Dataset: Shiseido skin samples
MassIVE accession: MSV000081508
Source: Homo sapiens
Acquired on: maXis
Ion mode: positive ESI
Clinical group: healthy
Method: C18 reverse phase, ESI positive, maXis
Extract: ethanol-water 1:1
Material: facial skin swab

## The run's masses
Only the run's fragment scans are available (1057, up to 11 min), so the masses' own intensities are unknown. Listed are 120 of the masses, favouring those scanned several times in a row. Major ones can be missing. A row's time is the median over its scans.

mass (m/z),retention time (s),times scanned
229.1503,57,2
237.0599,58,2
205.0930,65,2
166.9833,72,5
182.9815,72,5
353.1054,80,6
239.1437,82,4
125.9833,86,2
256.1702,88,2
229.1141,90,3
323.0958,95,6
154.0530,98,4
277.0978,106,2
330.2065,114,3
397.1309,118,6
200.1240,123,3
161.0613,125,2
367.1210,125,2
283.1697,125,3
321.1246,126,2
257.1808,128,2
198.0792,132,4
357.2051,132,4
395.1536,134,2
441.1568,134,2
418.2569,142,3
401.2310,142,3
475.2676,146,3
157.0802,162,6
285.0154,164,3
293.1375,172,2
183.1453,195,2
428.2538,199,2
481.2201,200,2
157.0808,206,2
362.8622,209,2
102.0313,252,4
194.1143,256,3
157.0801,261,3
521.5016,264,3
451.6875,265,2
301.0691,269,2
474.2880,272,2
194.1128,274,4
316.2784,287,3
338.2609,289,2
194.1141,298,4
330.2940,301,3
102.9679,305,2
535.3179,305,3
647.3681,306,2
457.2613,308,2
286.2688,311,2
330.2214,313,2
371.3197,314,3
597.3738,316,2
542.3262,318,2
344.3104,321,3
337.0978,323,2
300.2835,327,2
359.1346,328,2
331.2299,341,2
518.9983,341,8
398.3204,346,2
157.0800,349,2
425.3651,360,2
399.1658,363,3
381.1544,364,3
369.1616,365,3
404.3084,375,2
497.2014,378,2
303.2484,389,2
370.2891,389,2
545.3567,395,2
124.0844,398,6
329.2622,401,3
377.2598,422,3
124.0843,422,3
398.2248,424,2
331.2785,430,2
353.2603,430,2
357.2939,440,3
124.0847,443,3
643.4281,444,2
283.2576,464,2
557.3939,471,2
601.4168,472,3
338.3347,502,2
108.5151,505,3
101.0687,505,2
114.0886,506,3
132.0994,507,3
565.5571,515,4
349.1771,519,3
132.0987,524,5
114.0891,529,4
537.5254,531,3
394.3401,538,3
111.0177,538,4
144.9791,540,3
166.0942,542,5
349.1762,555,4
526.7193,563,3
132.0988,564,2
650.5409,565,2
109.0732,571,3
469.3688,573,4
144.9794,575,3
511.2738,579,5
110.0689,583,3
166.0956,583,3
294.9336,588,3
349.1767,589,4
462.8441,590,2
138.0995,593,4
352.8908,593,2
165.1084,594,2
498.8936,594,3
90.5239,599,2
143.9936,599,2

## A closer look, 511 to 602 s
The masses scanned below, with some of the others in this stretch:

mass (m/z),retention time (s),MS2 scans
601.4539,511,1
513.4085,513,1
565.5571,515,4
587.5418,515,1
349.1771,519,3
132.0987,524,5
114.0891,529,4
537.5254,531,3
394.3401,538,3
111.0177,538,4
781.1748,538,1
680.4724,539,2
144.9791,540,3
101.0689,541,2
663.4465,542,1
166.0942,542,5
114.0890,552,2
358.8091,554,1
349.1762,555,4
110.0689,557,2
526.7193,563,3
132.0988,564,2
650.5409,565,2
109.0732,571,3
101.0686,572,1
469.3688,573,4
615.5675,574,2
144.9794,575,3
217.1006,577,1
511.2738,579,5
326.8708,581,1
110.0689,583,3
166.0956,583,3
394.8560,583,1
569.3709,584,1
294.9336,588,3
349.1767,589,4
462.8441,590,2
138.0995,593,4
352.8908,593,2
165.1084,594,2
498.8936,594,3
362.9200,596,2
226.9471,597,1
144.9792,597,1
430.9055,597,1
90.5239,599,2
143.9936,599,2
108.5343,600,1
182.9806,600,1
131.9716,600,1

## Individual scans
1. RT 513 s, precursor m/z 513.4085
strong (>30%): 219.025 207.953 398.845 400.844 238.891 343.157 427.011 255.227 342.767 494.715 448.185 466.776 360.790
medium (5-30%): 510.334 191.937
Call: Best ion formula, uncertain: C28H58NaO6+. This ion alone may not settle the call. Much of the strong signal is not assigned to this ion.

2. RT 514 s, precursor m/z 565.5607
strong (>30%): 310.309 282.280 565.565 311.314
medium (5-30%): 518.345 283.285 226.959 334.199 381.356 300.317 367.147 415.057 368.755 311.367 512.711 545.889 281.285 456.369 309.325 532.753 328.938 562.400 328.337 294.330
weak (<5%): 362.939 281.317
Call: [M+H]+ of C36H72N2O2; a weak lead is N-[2-(hexadecanoylamino)ethyl]octadecanamide, CCCCCCCCCCCCCCCCCC(=O)NCCNC(=O)CCCCCCCCCCCCCCC or something close to it. A better scan would help confirm this. Confidence 0.64.
Peaks: m/z 281.285 C19H37O+; m/z 282.280 C18H36NO+; m/z 309.325 C20H41N2+; m/z 310.309 C20H40NO+; m/z 311.367 C22H47+; m/z 565.565 precursor

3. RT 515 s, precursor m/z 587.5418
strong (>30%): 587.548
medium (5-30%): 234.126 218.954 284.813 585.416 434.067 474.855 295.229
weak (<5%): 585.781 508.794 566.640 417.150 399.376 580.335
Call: Elutes with scan 2, and together they fit one molecule, C36H72N2O2, as [M+H]+ there and [M+Na]+ here. The ion is then C36H72N2NaO2+.

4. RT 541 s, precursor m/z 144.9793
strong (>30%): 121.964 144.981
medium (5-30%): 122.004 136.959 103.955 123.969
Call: Likely inorganic or metal-containing ion. A better scan would help confirm this. Confidence 0.78.

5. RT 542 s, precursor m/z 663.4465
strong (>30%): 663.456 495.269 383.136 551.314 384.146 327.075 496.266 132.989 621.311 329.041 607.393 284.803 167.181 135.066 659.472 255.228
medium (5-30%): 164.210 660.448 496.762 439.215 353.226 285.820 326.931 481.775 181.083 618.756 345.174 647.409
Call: Best ion formula, uncertain: C42H64O4P+. A better scan would help confirm this. Much of the strong signal is not assigned to this ion.

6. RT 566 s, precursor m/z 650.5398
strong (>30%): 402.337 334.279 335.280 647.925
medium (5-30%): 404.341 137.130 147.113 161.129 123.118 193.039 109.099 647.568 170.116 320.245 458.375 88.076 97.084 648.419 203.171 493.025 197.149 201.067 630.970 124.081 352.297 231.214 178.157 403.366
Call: By mass alone: 123.118 C9H15+, 88.076 C4H10NO+.

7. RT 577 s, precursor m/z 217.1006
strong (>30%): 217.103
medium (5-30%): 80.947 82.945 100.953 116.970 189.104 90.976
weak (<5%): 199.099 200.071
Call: Likely inorganic or metal-containing ion. A better scan would help confirm this. Confidence 0.78.

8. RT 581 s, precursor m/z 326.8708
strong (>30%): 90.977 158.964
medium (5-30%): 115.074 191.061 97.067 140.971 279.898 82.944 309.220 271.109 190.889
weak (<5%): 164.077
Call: Likely inorganic or metal-containing ion. A better scan would help confirm this. Confidence 0.75.

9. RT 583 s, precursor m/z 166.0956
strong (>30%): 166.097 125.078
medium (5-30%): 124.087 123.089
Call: The ion is C8H12N3O+. A better scan would help confirm this.

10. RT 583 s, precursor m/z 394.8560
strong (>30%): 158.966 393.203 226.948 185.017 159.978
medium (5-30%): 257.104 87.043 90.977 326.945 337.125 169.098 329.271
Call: Likely inorganic or metal-containing ion. A better scan would help confirm this. Confidence 0.75.

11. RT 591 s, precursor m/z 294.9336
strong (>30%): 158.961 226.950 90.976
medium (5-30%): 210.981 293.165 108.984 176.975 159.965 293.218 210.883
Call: Likely inorganic or metal-containing ion. Confidence 0.80.

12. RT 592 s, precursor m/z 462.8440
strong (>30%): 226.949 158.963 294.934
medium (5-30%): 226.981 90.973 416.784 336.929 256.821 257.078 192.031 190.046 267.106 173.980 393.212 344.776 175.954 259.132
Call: Likely inorganic or metal-containing ion. A better scan would help confirm this. Confidence 0.74.

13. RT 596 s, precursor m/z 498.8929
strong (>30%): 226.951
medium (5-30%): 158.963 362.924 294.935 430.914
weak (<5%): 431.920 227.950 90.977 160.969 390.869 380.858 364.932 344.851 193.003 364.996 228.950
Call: Likely inorganic or metal-containing ion. Confidence 0.80.

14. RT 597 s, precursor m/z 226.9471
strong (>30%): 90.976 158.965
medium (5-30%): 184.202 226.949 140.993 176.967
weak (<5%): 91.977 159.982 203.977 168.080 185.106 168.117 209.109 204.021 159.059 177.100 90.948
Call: Likely inorganic or metal-containing ion. A better scan would help confirm this. Confidence 0.54.

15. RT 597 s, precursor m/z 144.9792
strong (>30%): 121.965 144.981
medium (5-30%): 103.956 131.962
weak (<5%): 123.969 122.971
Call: Likely inorganic or metal-containing ion. Confidence 0.80.

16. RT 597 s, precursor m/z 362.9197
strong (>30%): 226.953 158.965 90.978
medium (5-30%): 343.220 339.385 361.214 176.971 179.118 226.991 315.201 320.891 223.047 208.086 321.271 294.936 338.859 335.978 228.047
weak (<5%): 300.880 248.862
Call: Likely inorganic or metal-containing ion. Confidence 0.80.

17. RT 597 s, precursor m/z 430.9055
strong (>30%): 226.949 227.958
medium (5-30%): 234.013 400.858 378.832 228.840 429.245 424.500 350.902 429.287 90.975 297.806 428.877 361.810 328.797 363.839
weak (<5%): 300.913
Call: Likely inorganic or metal-containing ion. A better scan would help confirm this. Confidence 0.69.

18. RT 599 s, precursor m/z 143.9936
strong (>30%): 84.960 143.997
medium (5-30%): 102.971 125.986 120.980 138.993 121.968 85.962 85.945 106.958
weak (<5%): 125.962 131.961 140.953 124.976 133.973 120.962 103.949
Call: Likely inorganic or metal-containing ion. Confidence 0.80.

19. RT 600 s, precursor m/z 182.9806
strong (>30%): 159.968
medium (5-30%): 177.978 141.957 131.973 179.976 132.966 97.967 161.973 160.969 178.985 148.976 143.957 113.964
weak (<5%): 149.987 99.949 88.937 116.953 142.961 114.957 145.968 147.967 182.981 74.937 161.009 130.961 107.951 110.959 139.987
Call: Likely inorganic or metal-containing ion. Confidence 0.80.

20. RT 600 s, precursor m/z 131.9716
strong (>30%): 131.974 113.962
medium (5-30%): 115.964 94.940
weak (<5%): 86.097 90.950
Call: Likely inorganic or metal-containing ion. A better scan would help confirm this. Confidence 0.52.

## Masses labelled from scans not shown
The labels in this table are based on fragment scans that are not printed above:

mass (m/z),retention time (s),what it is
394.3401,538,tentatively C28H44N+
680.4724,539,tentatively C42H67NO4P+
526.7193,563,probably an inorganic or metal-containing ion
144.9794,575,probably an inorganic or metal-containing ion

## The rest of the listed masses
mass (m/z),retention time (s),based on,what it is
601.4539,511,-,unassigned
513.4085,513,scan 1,tentatively C28H58NaO6+ (the spectrum may be mixed)
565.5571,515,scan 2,"tentatively N-[2-(hexadecanoylamino)ethyl]octadecanamide or an isomer, C36H72N2O2 [M+H]+, usually a lab contaminant"
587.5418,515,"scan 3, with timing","probably [M+Na]+ of the molecule that gives 565.5571 (tentatively N-[2-(hexadecanoylamino)ethyl]octadecanamide or an isomer), usually a lab contaminant"
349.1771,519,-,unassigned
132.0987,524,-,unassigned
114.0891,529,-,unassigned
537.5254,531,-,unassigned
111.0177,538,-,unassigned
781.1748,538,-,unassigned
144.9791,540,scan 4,probably an inorganic or metal-containing ion
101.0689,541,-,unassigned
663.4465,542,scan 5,tentatively C42H64O4P+ (the spectrum may be mixed)
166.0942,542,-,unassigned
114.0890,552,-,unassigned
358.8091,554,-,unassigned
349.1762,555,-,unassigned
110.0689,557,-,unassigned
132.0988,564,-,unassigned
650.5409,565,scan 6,unassigned
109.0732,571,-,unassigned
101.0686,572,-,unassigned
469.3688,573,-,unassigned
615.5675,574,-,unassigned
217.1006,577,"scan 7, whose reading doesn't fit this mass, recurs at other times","unassigned (perhaps background, or a peak's tail)"
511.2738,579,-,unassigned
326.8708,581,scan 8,probably an inorganic or metal-containing ion
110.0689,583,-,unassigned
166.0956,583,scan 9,probably C8H12N3O+
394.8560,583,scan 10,probably an inorganic or metal-containing ion
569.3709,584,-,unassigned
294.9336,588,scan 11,probably an inorganic or metal-containing ion
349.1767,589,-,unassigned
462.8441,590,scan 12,probably an inorganic or metal-containing ion
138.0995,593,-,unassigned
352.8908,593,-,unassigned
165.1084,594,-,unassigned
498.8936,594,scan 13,probably an inorganic or metal-containing ion
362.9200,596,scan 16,probably an inorganic or metal-containing ion
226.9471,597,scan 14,probably an inorganic or metal-containing ion
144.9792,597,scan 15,probably an inorganic or metal-containing ion
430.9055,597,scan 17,probably an inorganic or metal-containing ion
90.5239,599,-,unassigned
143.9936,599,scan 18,probably an inorganic or metal-containing ion
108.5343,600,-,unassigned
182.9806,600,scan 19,probably an inorganic or metal-containing ion
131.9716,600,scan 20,probably an inorganic or metal-containing ion

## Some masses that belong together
- At 515 s, 2 masses probably come from one molecule, tentatively N-[2-(hexadecanoylamino)ethyl]octadecanamide or an isomer (C36H72N2O2), usually a lab contaminant: 565.5571 [M+H]+ and 587.5418 [M+Na]+.